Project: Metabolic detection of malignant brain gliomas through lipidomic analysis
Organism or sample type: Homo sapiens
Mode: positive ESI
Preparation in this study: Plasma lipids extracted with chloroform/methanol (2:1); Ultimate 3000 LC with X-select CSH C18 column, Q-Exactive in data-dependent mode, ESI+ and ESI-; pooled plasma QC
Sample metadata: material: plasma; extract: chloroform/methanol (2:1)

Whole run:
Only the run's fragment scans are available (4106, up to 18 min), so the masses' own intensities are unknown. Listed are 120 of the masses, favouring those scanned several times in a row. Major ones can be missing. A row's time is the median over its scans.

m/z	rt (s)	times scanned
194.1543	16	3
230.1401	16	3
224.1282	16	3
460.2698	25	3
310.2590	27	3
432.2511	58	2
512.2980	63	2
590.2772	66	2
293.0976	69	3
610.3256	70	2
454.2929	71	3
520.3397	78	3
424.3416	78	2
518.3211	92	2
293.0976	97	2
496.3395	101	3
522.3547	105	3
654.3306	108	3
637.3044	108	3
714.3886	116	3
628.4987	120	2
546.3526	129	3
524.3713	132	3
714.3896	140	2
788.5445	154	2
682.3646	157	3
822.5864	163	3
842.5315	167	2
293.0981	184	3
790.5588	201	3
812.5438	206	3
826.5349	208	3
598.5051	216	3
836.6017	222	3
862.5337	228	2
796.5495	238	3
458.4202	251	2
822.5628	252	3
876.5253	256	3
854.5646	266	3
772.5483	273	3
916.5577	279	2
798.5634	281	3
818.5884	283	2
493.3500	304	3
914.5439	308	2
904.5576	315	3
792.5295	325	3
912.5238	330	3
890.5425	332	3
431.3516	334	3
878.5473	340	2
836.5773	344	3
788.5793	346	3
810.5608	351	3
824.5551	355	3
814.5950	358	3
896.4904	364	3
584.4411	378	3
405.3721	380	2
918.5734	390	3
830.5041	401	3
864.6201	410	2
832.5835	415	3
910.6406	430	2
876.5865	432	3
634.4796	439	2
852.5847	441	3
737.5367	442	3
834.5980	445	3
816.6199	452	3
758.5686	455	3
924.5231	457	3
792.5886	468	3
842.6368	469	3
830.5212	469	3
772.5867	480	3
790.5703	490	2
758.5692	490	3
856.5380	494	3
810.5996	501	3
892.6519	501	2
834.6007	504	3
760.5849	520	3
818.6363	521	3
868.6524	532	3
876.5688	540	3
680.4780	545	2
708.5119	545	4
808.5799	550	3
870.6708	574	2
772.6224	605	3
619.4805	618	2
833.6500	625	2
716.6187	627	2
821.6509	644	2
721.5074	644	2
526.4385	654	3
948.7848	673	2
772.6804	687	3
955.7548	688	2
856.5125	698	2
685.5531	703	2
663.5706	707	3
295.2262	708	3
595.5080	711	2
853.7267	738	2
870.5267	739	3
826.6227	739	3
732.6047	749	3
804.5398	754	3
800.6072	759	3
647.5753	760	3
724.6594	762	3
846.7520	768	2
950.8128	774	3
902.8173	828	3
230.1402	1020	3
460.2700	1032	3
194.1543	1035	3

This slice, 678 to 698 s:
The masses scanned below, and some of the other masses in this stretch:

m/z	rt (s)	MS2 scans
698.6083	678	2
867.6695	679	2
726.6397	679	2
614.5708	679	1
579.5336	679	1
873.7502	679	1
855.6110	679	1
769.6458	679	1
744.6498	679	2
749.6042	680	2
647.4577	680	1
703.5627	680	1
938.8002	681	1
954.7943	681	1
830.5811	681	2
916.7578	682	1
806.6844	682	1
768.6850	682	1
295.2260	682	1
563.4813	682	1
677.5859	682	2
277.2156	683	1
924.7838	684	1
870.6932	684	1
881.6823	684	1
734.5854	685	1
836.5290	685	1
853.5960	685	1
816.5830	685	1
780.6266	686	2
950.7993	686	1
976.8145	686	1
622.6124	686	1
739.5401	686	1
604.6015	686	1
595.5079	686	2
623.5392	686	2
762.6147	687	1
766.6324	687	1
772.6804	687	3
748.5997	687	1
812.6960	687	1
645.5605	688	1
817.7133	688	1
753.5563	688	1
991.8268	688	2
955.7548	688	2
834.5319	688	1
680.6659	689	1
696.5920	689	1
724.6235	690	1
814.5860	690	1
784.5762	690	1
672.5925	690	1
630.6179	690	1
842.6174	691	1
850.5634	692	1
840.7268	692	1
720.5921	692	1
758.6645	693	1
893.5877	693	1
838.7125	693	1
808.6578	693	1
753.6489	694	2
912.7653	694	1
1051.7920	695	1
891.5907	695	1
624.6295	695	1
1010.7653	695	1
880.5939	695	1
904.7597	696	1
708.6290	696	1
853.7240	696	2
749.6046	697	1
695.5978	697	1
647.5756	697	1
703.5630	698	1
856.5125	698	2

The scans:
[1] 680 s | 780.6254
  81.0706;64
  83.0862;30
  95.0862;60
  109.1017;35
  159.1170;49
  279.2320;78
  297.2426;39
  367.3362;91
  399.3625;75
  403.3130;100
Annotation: By mass alone: 159.1170 C12H15+, 109.1017 C8H13+, 95.0862 C7H11+, 83.0862 C6H11+, 81.0706 C6H9+.

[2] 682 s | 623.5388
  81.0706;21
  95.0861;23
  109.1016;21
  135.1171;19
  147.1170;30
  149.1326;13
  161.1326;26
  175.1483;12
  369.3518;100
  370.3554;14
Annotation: Tentatively the lipid CE 15:2;O (C42H70O3, [M+H]+). Confidence 0.53.
Annotated peaks:
  81.0706 = C6H9+
  95.0861 = C7H11+
  109.1016 = C8H13+
  135.1171 = C10H15+
  147.1170 = C11H15+
  149.1326 = C11H17+
  161.1326 = C12H17+
  175.1483 = C13H19+
  369.3518 = C27H45+

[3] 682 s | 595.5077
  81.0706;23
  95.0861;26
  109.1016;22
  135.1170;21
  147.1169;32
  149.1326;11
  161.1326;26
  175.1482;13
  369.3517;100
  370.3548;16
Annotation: Ranked ion formulas (unconfirmed): C40H67O3+, score 0.66. Top candidate: [M+H]+ of C40H66O3. Assuming C40H67O3+: fragment formulas: 369.3517 C27H45+, 175.1482 C13H19+, 161.1326 C12H17+, 149.1326 C11H17+, 147.1169 C11H15+, 135.1170 C10H15+, 109.1016 C8H13+, 95.0861 C7H11+, 81.0706 C6H9+.

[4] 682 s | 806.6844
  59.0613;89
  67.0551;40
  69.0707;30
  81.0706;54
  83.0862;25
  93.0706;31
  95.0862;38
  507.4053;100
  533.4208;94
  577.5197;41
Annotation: By mass alone: 95.0862 C7H11+, 93.0706 C7H9+, 83.0862 C6H11+, 81.0706 C6H9+, 69.0707 C5H9+, 67.0551 C5H7+, 59.0613 C2H7N2+.

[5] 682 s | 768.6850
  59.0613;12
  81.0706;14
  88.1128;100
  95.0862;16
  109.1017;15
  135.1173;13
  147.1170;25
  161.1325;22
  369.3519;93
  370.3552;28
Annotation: By mass alone: 161.1325 C12H17+, 147.1170 C11H15+, 135.1173 C10H15+, 109.1017 C8H13+, 95.0862 C7H11+, 88.1128 C5H14N+, 81.0706 C6H9+, 59.0613 C2H7N2+.

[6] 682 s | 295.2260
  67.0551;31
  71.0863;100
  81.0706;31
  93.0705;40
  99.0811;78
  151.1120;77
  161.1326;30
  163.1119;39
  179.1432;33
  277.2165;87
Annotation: Composition C18H31O3+; not identified further. Confidence 1.00.
Annotated peaks:
  67.0551 = C5H7+
  71.0863 = C5H11+
  81.0706 = C6H9+
  93.0705 = C7H9+
  99.0811 = C6H11O+
  151.1120 = C10H15O+
  161.1326 = C12H17+
  163.1119 = C11H15O+
  179.1432 = C12H19O+
  277.2165 = C18H29O2+

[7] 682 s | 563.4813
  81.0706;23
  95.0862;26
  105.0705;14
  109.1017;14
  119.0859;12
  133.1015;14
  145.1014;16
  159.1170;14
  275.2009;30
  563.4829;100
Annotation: Ranked ion formulas (unconfirmed): C39H63O2+, score 0.83. Assuming C39H63O2+: assigned ions: 275.2009 C18H27O2+, 159.1170 C12H15+, 145.1014 C11H13+, 133.1015 C10H13+, 119.0859 C9H11+, 109.1017 C8H13+, 105.0705 C8H9+, 95.0862 C7H11+, 81.0706 C6H9+.

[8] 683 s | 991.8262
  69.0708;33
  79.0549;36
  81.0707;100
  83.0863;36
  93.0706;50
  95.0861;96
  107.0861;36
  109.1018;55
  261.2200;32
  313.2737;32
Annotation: By mass alone: 109.1018 C8H13+, 107.0861 C8H11+, 95.0861 C7H11+, 93.0706 C7H9+, 83.0863 C6H11+, 81.0707 C6H9+, 79.0549 C6H7+, 69.0708 C5H9+.

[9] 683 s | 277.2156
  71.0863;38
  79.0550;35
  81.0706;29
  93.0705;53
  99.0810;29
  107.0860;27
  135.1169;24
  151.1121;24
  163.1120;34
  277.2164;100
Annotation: Composition C18H29O2+; not identified further. Confidence 1.00.
Annotated peaks:
  71.0863 = C5H11+
  79.0550 = C6H7+
  81.0706 = C6H9+
  93.0705 = C7H9+
  99.0810 = C6H11O+
  107.0860 = C8H11+
  135.1169 = C10H15+
  151.1121 = C10H15O+
  163.1120 = C11H15O+
  277.2164 = precursor

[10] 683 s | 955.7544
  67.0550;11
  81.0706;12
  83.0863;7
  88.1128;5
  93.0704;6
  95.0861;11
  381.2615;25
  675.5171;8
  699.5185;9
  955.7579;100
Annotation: By mass alone: 95.0861 C7H11+, 93.0704 C7H9+, 88.1128 C5H14N+, 83.0863 C6H11+, 81.0706 C6H9+, 67.0550 C5H7+.

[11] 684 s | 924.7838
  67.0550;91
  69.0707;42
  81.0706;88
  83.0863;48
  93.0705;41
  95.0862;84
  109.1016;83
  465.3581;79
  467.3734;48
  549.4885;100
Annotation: By mass alone: 109.1016 C8H13+, 95.0862 C7H11+, 93.0705 C7H9+, 83.0863 C6H11+, 81.0706 C6H9+, 69.0707 C5H9+, 67.0550 C5H7+.

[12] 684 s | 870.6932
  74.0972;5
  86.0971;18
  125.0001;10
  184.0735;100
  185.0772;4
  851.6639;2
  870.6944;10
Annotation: phosphatidylcholine; PC 42:2; C50H96NO8P; [M+H]+.
Annotated peaks:
  74.0972 = C4H12N+
  86.0971 = C5H12N+
  125.0001 = C2H6O4P+
  870.6944 = precursor

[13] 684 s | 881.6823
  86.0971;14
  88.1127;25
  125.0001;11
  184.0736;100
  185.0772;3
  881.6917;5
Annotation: By mass alone: 88.1127 C5H14N+, 86.0971 C5H12N+.

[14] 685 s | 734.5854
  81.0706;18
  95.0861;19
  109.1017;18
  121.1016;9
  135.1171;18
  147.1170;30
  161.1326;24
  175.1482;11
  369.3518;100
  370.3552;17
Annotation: Tentative composition C42H81NNaO7+. This ion alone may not settle the call. Confidence 0.86.
Annotated peaks:
  81.0706 = C6H9+
  95.0861 = C7H11+
  109.1017 = C8H13+
  121.1016 = C9H13+
  135.1171 = C10H15+
  147.1170 = C11H15+
  161.1326 = C12H17+
  175.1482 = C13H19+

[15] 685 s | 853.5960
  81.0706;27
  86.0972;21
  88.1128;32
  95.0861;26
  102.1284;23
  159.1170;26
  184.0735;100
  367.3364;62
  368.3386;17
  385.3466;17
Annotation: By mass alone: 159.1170 C12H15+, 102.1284 C6H16N+, 95.0861 C7H11+, 88.1128 C5H14N+, 86.0972 C5H12N+, 81.0706 C6H9+.

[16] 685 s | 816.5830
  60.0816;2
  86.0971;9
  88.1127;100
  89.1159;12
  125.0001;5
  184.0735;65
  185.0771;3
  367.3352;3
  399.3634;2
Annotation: By mass alone: 88.1127 C5H14N+, 86.0971 C5H12N+.

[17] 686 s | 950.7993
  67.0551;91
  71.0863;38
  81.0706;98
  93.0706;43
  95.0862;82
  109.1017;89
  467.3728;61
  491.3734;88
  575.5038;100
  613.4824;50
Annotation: By mass alone: 109.1017 C8H13+, 95.0862 C7H11+, 93.0706 C7H9+, 81.0706 C6H9+, 71.0863 C5H11+, 67.0551 C5H7+.

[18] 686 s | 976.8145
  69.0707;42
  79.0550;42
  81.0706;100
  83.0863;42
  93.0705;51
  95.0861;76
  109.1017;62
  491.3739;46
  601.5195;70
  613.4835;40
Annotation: By mass alone: 109.1017 C8H13+, 95.0861 C7H11+, 93.0705 C7H9+, 83.0863 C6H11+, 81.0706 C6H9+, 79.0550 C6H7+, 69.0707 C5H9+.

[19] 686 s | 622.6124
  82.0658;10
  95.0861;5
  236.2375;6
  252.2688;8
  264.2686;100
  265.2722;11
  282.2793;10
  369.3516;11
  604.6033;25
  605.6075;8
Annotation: Fragments are those of a ceramide. Mass fits Cer 18:1;O2/22:0, C40H79NO3, as [M+H]+.
Annotated peaks:
  82.0658 = C5H8N+
  95.0861 = C7H11+
  236.2375 = C16H30N+
  252.2688 = C17H34N+
  264.2686 = C18H34N+
  282.2793 = C18H36NO+
  604.6033 = C40H78NO2+

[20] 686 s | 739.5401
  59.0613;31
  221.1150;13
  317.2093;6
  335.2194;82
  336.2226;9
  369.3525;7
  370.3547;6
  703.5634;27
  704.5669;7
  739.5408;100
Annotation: By mass alone: 59.0613 C2H7N2+.

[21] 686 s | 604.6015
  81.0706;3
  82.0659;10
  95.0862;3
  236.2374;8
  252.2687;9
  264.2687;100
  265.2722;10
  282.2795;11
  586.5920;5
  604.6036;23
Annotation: Comes out with scan 19, and together they fit one molecule, C40H79NO3, as [M+H]+ there and [M+H-H2O]+ here. So this ion is probably C40H78NO2+.
Annotated peaks:
  82.0659 = C5H8N+
  236.2374 = C16H30N+
  252.2687 = C17H34N+
  264.2687 = C18H34N+
  282.2795 = C18H36NO+
  586.5920 = C40H76NO+
  604.6036 = precursor

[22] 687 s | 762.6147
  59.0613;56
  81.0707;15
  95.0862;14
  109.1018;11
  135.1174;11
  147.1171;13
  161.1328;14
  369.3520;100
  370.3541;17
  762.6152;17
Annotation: By mass alone: 161.1328 C12H17+, 147.1171 C11H15+, 135.1174 C10H15+, 109.1018 C8H13+, 95.0862 C7H11+, 81.0707 C6H9+, 59.0613 C2H7N2+.

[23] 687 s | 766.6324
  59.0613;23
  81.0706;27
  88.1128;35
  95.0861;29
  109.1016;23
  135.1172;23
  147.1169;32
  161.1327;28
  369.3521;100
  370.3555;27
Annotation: Tentative composition C47H85NNaO5+. This ion alone may not settle the call. Confidence 0.65.
Annotated peaks:
  81.0706 = C6H9+
  88.1128 = C5H14N+
  95.0861 = C7H11+
  109.1016 = C8H13+
  135.1172 = C10H15+
  147.1169 = C11H15+
  161.1327 = C12H17+

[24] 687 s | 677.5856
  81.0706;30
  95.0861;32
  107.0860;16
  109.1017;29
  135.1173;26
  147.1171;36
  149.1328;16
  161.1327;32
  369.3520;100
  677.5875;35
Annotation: Tentative composition C46H77O3+. Confidence 0.58.
Ranked candidates for C46H76O3 [M+H]+:
  0.11 CCCCCCc1oc(CCCCCCC(=O)OC2CCC3(C)C(=CCC4C3CCC3(C)C(C(C)CCCC(C)C)CCC43)C2)c(C)c1C
  0.05 CCCCc1oc(CCCCCCCCC(=O)OC2CCC3(C)C(=CCC4C3CCC3(C)C(C(C)CCCC(C)C)CCC43)C2)c(C)c1C
  0.84 none of these
Annotated peaks:
  81.0706 = C6H9+
  95.0861 = C7H11+
  107.0860 = C8H11+
  109.1017 = C8H13+
  135.1173 = C10H15+
  147.1171 = C11H15+
  149.1328 = C11H17+
  161.1327 = C12H17+
  369.3520 = C27H45+
  677.5875 = precursor

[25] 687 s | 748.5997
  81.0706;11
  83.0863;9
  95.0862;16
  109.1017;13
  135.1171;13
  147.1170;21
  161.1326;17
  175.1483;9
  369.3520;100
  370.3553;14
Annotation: By mass alone: 161.1326 C12H17+, 147.1170 C11H15+, 135.1171 C10H15+, 109.1017 C8H13+, 95.0862 C7H11+, 83.0863 C6H11+, 81.0706 C6H9+. Ranked ion formulas (unconfirmed): C52H78NO2+, score 0.09.

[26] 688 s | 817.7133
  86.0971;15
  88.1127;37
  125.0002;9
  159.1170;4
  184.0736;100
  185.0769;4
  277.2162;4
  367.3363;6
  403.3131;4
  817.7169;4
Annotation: SM 42:0;O2, C47H97N2O6P, [M+H]+; sphingomyelin by its class-specific fragments.
Annotated peaks:
  86.0971 = C5H12N+
  88.1127 = C5H14N+
  125.0002 = C2H6O4P+
  277.2162 = C18H29O2+
  367.3363 = C27H43+
  817.7169 = precursor

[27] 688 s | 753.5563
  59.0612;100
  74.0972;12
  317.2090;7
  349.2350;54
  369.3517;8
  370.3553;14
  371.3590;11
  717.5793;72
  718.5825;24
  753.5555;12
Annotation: By mass alone: 74.0972 C4H12N+, 59.0612 C2H7N2+.

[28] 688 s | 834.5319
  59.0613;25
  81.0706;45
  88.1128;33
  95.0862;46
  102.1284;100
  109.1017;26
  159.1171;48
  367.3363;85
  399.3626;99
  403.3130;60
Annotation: By mass alone: 159.1171 C12H15+, 109.1017 C8H13+, 102.1284 C6H16N+, 95.0862 C7H11+, 88.1128 C5H14N+, 81.0706 C6H9+, 59.0613 C2H7N2+.

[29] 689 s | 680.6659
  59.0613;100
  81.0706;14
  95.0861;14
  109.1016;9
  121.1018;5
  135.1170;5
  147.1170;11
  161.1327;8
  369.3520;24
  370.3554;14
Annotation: By mass alone: 161.1327 C12H17+, 147.1170 C11H15+, 135.1170 C10H15+, 121.1018 C9H13+, 109.1016 C8H13+, 95.0861 C7H11+, 81.0706 C6H9+, 59.0613 C2H7N2+. Ranked ion formulas (unconfirmed): C42H86N3O3+, score 0.32.

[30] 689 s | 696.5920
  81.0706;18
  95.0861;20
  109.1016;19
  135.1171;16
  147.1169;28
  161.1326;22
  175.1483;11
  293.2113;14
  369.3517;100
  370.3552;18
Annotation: Ion C45H78NO4+, likely [M+NH4]+ of C45H74O4; structure open. Confidence 0.87. Class: Steroids and steroid derivatives.
Annotated peaks:
  81.0706 = C6H9+
  95.0861 = C7H11+
  109.1016 = C8H13+
  135.1171 = C10H15+
  147.1169 = C11H15+
  161.1326 = C12H17+
  175.1483 = C13H19+
  293.2113 = C18H29O3+
  369.3517 = C27H45+

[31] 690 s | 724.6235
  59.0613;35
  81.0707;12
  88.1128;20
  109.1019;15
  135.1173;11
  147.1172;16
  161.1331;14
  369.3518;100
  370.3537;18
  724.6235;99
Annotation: Ion C47H82NO4+, likely [M+NH4]+ of C47H78O4; structure open. Confidence 0.86. Class: Steroids and steroid derivatives.
Annotated peaks:
  81.0707 = C6H9+
  109.1019 = C8H13+
  135.1173 = C10H15+
  147.1172 = C11H15+
  161.1331 = C12H17+
  369.3518 = C27H45+
  724.6235 = precursor

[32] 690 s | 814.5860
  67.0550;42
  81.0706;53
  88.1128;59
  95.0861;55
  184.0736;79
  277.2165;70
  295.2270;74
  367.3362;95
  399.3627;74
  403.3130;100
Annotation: By mass alone: 95.0861 C7H11+, 88.1128 C5H14N+, 81.0706 C6H9+, 67.0550 C5H7+.

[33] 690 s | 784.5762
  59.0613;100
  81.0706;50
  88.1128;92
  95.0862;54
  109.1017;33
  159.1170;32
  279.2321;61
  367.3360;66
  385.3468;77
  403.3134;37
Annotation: By mass alone: 159.1170 C12H15+, 109.1017 C8H13+, 95.0862 C7H11+, 88.1128 C5H14N+, 81.0706 C6H9+, 59.0613 C2H7N2+.

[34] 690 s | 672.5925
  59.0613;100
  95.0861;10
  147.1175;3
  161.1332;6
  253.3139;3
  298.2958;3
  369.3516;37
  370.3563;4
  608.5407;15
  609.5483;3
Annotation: Tentative composition C41H79NNaO4+. This ion alone may not settle the call. Much of the strong signal is not assigned to this ion.

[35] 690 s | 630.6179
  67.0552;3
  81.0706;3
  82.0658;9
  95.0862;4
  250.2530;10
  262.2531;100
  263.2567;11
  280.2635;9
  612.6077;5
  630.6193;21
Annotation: Probably Cer 42:2;O2, C42H81NO3, as [M+H-H2O]+. Confidence 0.73.
Annotated peaks:
  82.0658 = C5H8N+
  250.2530 = C17H32N+
  262.2531 = C18H32N+
  280.2635 = C18H34NO+
  612.6077 = C42H78NO+
  630.6193 = precursor

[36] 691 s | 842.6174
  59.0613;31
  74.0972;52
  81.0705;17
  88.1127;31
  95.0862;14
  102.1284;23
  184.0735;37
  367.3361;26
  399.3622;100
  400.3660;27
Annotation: By mass alone: 102.1284 C6H16N+, 95.0862 C7H11+, 88.1127 C5H14N+, 81.0705 C6H9+, 74.0972 C4H12N+, 59.0613 C2H7N2+.

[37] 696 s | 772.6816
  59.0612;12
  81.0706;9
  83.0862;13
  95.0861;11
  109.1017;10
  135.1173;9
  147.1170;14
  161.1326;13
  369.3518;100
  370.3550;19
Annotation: By mass alone: 161.1326 C12H17+, 147.1170 C11H15+, 135.1173 C10H15+, 109.1017 C8H13+, 95.0861 C7H11+, 83.0862 C6H11+, 81.0706 C6H9+, 59.0612 C2H7N2+.

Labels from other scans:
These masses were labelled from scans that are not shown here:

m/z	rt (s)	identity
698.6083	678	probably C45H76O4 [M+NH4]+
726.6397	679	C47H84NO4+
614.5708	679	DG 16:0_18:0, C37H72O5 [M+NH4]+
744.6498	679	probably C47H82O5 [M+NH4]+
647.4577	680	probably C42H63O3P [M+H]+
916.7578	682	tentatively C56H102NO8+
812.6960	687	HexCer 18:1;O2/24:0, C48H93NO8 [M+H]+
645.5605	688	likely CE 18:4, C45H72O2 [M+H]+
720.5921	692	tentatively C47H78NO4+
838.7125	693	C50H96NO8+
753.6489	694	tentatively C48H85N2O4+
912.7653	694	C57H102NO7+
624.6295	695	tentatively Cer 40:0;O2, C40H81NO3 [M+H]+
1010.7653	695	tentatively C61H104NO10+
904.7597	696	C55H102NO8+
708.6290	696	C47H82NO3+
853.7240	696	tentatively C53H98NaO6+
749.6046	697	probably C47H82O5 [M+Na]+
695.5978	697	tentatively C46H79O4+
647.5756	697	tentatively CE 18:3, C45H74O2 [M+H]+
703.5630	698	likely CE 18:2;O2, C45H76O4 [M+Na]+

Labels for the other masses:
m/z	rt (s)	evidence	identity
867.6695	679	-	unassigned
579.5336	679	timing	probably [M+H-H2O]+ of the molecule that gives 614.5708 (DG 16:0_18:0)
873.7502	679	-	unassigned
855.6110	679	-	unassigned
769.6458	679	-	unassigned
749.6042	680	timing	probably [M+Na]+ of the molecule that gives 744.6498 (C47H82O5)
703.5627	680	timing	probably [M+Na]+ of the molecule that gives 698.6083 (C45H76O4)
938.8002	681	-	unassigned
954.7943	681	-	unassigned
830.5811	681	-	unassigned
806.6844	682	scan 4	unassigned
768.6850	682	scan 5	unassigned
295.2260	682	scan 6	C18H31O3+
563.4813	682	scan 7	unassigned
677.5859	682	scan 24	tentatively C46H77O3+
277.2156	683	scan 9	C18H29O2+
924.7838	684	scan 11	unassigned
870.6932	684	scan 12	PC 42:2, C50H96NO8P [M+H]+
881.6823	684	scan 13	unassigned
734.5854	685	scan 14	tentatively C42H81NNaO7+
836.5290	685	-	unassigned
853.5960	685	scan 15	unassigned
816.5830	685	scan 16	unassigned
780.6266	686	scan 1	unassigned
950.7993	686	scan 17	unassigned
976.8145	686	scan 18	unassigned
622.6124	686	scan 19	Cer 18:1;O2/22:0, C40H79NO3 [M+H]+
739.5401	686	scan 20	unassigned
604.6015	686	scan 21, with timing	probably [M+H-H2O]+ of the molecule that gives 622.6124 (Cer 18:1;O2/22:0)
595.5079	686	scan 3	unassigned
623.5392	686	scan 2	tentatively CE 15:2;O, C42H70O3 [M+H]+
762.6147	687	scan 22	unassigned
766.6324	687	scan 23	tentatively C47H85NNaO5+
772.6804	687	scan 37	unassigned
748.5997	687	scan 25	unassigned
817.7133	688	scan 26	SM 42:0;O2, C47H97N2O6P [M+H]+
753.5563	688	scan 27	unassigned
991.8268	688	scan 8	unassigned
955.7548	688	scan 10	unassigned
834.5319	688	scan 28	unassigned
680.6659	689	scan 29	unassigned
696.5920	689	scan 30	probably C45H74O4 [M+NH4]+
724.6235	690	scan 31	probably C47H78O4 [M+NH4]+
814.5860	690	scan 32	unassigned
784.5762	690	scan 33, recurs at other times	unassigned (perhaps background, or a peak's tail)
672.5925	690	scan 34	tentatively C41H79NNaO4+ (the spectrum may be mixed)
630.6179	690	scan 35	likely Cer 42:2;O2, C42H81NO3 [M+H-H2O]+
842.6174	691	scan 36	unassigned
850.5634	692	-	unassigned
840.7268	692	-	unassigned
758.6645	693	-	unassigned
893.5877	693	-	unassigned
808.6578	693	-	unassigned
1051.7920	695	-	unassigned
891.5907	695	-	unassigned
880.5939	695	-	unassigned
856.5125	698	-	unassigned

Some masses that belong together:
- At 678 s, 2 masses probably come from one molecule, C45H76O4: 698.6083 [M+NH4]+ and 703.5627 [M+Na]+.
- At 679 s, 2 masses probably come from one molecule, DG 16:0_18:0 (C37H72O5): 614.5708 [M+NH4]+ and 579.5336 [M+H-H2O]+.
- At 679 s, 2 masses probably come from one molecule, C47H82O5: 744.6498 [M+NH4]+ and 749.6042 [M+Na]+.
- At 686 s, 2 masses probably come from one molecule, Cer 18:1;O2/22:0 (C40H79NO3): 622.6124 [M+H]+ and 604.6015 [M+H-H2O]+.